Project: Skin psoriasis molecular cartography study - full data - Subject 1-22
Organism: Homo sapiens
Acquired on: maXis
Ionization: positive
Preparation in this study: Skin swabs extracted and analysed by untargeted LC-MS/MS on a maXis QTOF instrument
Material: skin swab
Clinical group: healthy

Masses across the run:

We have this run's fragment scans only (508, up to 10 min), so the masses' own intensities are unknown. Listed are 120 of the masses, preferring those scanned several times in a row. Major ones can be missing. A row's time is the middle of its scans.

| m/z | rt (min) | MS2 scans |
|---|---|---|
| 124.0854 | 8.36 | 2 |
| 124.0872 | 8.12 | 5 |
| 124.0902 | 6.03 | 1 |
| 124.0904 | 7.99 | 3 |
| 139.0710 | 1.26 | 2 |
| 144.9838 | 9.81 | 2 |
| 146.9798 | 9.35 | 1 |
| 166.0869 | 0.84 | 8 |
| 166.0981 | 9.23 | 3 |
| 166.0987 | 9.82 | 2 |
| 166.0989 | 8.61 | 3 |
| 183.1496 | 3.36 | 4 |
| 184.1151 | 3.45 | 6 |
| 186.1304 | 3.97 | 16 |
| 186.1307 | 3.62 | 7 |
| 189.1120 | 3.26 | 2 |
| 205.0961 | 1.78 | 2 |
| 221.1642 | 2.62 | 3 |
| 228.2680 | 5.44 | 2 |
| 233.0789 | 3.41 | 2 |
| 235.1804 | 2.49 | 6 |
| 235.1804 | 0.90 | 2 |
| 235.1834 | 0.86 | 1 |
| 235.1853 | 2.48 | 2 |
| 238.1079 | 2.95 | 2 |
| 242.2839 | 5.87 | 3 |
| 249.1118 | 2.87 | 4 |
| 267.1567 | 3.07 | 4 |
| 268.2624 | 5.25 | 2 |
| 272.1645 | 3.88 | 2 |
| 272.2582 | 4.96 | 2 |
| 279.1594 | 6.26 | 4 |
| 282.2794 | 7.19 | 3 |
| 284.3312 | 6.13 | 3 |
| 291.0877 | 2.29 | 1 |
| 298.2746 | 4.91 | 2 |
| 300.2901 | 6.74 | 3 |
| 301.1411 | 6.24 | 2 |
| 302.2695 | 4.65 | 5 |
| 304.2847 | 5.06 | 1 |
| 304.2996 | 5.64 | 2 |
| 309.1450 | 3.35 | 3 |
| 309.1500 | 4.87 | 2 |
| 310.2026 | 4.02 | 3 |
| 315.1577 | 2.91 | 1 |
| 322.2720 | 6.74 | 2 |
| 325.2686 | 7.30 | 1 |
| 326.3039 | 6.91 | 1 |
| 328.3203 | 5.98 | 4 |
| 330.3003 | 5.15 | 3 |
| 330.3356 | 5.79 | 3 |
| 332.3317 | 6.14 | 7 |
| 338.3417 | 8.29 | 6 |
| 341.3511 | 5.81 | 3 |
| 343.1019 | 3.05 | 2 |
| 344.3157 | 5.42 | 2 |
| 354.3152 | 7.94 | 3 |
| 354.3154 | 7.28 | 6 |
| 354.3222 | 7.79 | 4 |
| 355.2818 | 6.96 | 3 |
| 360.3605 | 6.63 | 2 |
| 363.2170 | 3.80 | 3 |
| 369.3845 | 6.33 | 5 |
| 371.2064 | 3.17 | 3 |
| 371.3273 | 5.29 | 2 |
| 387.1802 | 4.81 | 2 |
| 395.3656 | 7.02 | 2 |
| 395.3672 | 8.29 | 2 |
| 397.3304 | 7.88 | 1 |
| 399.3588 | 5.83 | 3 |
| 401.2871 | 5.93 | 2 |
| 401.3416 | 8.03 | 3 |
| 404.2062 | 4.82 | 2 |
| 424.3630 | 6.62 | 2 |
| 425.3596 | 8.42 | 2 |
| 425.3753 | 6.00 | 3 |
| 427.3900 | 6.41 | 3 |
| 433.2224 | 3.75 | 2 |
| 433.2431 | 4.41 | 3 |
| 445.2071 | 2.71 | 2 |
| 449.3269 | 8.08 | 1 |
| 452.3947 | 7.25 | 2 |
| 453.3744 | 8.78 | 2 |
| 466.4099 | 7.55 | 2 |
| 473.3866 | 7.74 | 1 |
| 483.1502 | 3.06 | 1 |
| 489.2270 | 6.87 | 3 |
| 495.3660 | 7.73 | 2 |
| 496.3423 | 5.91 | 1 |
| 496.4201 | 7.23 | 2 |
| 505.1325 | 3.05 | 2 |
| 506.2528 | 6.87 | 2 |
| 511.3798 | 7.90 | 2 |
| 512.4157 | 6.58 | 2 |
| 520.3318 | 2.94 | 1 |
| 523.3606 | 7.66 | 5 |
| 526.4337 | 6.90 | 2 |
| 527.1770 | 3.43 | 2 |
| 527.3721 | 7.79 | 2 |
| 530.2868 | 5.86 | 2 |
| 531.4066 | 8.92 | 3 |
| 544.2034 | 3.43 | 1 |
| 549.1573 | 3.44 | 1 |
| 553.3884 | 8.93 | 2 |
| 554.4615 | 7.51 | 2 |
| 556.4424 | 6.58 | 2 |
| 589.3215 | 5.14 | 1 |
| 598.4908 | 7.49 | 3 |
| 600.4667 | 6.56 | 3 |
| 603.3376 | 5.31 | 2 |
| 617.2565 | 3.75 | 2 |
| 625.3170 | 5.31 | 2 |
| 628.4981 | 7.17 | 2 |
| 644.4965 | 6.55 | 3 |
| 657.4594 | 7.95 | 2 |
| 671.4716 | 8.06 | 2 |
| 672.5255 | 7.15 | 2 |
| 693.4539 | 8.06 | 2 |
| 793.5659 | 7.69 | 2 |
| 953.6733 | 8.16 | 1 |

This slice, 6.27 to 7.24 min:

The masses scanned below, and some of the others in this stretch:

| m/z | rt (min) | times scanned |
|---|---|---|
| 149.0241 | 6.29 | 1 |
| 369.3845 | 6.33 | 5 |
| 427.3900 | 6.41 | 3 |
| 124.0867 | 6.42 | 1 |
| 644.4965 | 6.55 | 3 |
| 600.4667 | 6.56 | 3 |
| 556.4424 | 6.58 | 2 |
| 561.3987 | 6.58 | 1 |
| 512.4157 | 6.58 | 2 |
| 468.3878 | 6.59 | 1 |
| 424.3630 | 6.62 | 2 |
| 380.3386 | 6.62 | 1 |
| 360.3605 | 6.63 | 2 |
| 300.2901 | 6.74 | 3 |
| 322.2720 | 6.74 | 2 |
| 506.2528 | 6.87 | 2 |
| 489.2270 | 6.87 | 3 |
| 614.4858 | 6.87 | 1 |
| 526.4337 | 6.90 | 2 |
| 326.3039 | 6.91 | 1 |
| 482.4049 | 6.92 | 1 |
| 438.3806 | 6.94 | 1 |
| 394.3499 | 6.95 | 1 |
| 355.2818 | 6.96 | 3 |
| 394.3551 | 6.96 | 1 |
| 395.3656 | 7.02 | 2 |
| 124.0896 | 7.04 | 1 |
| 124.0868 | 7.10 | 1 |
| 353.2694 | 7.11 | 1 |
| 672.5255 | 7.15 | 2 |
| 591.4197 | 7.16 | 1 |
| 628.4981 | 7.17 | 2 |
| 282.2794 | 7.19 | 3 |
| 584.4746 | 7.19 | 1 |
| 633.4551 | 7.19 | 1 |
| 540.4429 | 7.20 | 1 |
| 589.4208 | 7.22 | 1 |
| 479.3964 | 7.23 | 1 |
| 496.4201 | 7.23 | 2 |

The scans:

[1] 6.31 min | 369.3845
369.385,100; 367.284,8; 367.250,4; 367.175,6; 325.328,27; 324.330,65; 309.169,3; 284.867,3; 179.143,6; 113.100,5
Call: Ion formula probably C23H49N2O+.

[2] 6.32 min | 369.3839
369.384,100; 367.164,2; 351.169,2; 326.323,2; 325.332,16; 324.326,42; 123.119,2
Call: Likely formula C23H48N2O ([M+H]+, ion C23H49N2O+). A better scan would help confirm this.
Possible structures for C23H48N2O [M+H]+ (probability): Stearamidopropyl dimethylamine, CCCCCCCCCCCCCCCCCC(=O)NCCCN(C)C 0.31 | N-[3-(dimethylamino)propyl]-16-methylheptadecanamide, CC(C)CCCCCCCCCCCCCCC(=O)NCCCN(C)C 0.15 | something else 0.54
Peak assignments: m/z 324.326 C21H42NO+ (loss of C2H7N) | m/z 369.384 precursor

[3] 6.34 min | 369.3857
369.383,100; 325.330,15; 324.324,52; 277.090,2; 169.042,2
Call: Likely Stearamidopropyl dimethylamine, CCCCCCCCCCCCCCCCCC(=O)NCCCN(C)C or a close isomer (C23H48N2O, [M+H]+). Likely class: Fatty Acyls. A better scan would help confirm this.
Peak assignments: m/z 324.324 C21H42NO+ (loss of C2H7N) | m/z 369.383 precursor

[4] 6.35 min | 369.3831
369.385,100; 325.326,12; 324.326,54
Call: [M+H]+ of C23H48N2O; a weak lead is Stearamidopropyl dimethylamine, CCCCCCCCCCCCCCCCCC(=O)NCCCN(C)C or something close to it. A better scan would help confirm this.
Peak assignments: m/z 324.326 C21H42NO+ (loss of C2H7N) | m/z 369.385 precursor

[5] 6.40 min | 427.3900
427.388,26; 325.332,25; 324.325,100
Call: [M+H]+ of C25H50N2O3; a weak lead is carboxymethyl-dimethyl-[3-(octadecanoylamino)propyl]azanium, CCCCCCCCCCCCCCCCCC(=O)NCCC[N+](C)(C)CC(=O)[O-] or something close to it.
Peak assignments: m/z 324.325 C21H42NO+ | m/z 427.388 precursor

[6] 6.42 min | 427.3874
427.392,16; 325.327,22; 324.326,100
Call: [M+H]+ of C25H50N2O3; a weak lead is carboxymethyl-dimethyl-[3-(octadecanoylamino)propyl]azanium, CCCCCCCCCCCCCCCCCC(=O)NCCC[N+](C)(C)CC(=O)[O-] or something close to it. A better scan would help confirm this.
Peak assignments: m/z 324.326 C21H42NO+ | m/z 427.392 precursor

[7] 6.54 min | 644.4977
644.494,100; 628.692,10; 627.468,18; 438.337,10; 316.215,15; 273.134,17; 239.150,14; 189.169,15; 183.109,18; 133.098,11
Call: Ion formula probably C32H70NO11+. A better scan would help confirm this.

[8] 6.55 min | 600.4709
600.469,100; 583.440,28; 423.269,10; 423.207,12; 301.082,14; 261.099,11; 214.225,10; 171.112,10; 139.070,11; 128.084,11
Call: Composition C30H66NO10+; not identified further. A better scan would help confirm this.

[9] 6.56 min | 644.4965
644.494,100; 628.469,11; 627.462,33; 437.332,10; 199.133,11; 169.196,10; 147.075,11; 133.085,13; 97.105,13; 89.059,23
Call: Ion formula probably C32H70NO11+. A better scan would help confirm this.

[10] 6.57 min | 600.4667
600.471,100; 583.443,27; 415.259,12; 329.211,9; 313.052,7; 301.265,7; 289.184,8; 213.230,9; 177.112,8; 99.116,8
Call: Composition C30H66NO10+; not identified further. A better scan would help confirm this.

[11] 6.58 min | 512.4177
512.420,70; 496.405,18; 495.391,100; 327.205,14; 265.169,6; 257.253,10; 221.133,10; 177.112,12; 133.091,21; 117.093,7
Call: Precursor loses NH3 to 495.391. Ranked ion formulas (unconfirmed): C32H54N3O2+, score 0.53. If C32H54N3O2+: fragment formulas: 495.391 C32H51N2O2+, 327.205 C20H27N2O2+, 265.169 C18H21N2+, 221.133 C17H17+.

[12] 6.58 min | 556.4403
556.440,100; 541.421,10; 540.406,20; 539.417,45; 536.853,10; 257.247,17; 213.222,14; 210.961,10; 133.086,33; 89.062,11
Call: Ion formula probably C28H62NO9+. Likely class: Organooxygen compounds.
Peak assignments: m/z 133.086 C6H13O3+ | m/z 213.222 C14H29O+ | m/z 257.247 C16H33O2+ | m/z 539.417 C28H59O9+ (loss of NH3) | m/z 540.406 C27H58NO9+ (loss of CH4) | m/z 556.440 precursor

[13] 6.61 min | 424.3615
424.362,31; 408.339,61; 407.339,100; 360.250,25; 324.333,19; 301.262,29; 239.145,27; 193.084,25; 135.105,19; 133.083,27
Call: Likely Laureth-5, CCCCCCCCCCCCOCCOCCOCCOCCOCCO or a close isomer (C22H46O6, [M+NH4]+). Some main peaks are unassigned, so the spectrum may be mixed.

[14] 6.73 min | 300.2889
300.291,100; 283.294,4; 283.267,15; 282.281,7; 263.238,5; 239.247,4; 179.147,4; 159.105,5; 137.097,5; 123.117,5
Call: Composition C18H38NO2+; not identified further.

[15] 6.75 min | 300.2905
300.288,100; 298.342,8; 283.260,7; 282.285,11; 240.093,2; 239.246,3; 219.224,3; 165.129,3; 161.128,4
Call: Ion formula probably C18H38NO2+. A better scan would help confirm this.

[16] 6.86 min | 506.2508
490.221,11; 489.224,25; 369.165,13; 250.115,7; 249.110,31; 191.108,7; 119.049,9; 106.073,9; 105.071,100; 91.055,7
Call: Likely formula C30H32O6 ([M+NH4]+, ion C30H36NO6+).
Possible structures for C30H32O6 [M+NH4]+ (probability): Cc1ccc(C2OCC(C3OC(c4ccc(C)cc4)OC4COC(c5ccc(C)cc5)OC43)O2)cc1 0.22 | something else 0.78
Peak assignments: m/z 91.055 C7H7+ | m/z 105.071 C8H9+ | m/z 119.049 C8H7O+ | m/z 191.108 C12H15O2+ | m/z 249.110 C14H17O4+ | m/z 489.224 C30H33O6+ (loss of NH3) | m/z 490.221 C29H32NO6+ (loss of CH4)

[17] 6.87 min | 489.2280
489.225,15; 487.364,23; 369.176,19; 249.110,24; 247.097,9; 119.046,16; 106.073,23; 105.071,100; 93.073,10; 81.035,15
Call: Appears at about the same time as scan 16, and together they fit one molecule, C30H32O6, as [M+NH4]+ there and [M+H]+ here. The ion is then C30H33O6+.
Peak assignments: m/z 81.035 C5H5O+ | m/z 105.071 C8H9+ | m/z 247.097 C14H15O4+ | m/z 249.110 C14H17O4+ | m/z 489.225 precursor

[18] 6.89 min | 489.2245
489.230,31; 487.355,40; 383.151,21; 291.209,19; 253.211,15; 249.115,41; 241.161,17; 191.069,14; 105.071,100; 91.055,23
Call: Elutes with scan 16, and the two masses fit one molecule, C30H32O6, as [M+NH4]+ there and [M+H]+ here. So this ion is probably C30H33O6+.
Peak assignments: m/z 91.055 C7H7+ | m/z 105.071 C8H9+ | m/z 191.069 C11H11O3+ | m/z 291.209 C22H27+ | m/z 383.151 C22H23O6+ | m/z 489.230 precursor

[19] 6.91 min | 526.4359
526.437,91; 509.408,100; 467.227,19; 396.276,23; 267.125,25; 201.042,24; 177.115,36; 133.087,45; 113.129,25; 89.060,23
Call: Precursor loses NH3 to 509.408. Small ions: 89.060 C4H9O2+. Possible markers: 89.060 (polyethylene glycol unit).

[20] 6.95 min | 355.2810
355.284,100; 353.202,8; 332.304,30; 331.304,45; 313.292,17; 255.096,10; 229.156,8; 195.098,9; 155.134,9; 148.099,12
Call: Ion formula probably C21H39O4+. A better scan would help confirm this.

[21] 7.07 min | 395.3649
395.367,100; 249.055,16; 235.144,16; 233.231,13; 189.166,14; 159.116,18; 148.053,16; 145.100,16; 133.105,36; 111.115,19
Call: Composition C29H47+; not identified further. A better scan would help confirm this. Some main peaks are unassigned, so the spectrum may be mixed.

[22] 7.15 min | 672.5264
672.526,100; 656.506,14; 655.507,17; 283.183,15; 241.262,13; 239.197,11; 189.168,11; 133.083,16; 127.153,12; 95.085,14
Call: Ion formula probably C34H74NO11+. A better scan would help confirm this.

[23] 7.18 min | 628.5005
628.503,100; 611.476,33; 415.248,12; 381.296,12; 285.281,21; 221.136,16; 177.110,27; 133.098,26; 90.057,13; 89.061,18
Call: Composition C32H70NO10+; not identified further. A better scan would help confirm this.

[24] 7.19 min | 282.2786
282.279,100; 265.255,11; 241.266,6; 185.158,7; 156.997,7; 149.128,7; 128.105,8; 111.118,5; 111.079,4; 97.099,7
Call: Composition C18H36NO+; not identified further.

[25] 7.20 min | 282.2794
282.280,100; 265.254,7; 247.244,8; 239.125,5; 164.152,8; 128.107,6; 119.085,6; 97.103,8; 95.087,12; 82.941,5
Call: Composition C18H36NO+; not identified further. A better scan would help confirm this.

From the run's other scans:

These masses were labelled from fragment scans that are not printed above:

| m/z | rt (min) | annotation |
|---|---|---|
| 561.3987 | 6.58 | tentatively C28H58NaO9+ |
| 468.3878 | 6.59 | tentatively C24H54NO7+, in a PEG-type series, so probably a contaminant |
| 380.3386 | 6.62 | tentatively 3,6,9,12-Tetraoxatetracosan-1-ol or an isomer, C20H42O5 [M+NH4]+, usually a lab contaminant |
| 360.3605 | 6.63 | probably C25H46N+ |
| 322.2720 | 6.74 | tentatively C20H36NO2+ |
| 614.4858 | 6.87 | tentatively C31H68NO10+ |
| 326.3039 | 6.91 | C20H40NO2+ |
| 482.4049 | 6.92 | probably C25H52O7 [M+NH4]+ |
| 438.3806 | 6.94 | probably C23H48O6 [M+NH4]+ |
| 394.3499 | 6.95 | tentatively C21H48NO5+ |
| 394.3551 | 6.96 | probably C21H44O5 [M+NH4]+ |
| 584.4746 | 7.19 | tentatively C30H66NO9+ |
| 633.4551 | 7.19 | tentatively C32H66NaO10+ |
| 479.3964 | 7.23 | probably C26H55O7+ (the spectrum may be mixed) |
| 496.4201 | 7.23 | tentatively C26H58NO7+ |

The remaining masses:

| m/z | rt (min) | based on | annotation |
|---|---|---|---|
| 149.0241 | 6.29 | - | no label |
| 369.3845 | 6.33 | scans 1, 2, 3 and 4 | likely Stearamidopropyl dimethylamine or an isomer, C23H48N2O [M+H]+, usually a lab contaminant |
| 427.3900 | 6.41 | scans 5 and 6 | tentatively carboxymethyl-dimethyl-[3-(octadecanoylamino)propyl]azanium or an isomer, C25H50N2O3 [M+H]+, usually a lab contaminant |
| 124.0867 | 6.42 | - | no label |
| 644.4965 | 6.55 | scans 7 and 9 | tentatively C32H70NO11+, in a PEG-type series, so probably a contaminant |
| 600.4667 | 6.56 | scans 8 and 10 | probably C30H66NO10+, in a PEG-type series, so probably a contaminant |
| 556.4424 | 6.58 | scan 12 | tentatively C28H62NO9+, in a PEG-type series, so probably a contaminant |
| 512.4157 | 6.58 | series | likely a PEG-type polymer or detergent, in a series 44.026 Da apart in neutral mass |
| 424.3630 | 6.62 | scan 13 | likely Laureth-5 or an isomer, C22H46O6 [M+NH4]+ (the spectrum may be mixed), usually a lab contaminant |
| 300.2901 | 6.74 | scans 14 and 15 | probably C18H38NO2+ |
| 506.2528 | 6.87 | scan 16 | probably C30H32O6 [M+NH4]+ |
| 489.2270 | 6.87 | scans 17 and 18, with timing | probably [M+H]+ of the molecule that gives 506.2528 (C30H32O6) |
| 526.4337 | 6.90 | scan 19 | no label |
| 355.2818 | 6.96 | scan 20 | tentatively C21H39O4+ |
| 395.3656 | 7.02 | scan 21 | probably C29H47+ (the spectrum may be mixed) |
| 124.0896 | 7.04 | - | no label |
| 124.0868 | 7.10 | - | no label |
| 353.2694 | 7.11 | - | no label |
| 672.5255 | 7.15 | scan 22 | tentatively C34H74NO11+ |
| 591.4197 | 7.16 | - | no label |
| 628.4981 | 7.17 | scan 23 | probably C32H70NO10+ |
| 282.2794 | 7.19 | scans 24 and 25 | probably C18H36NO+ |
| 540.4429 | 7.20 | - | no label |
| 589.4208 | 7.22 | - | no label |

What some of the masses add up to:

- At 6.87 min, 2 masses probably come from one molecule, C30H32O6: 506.2528 [M+NH4]+ and 489.2270 [M+H]+.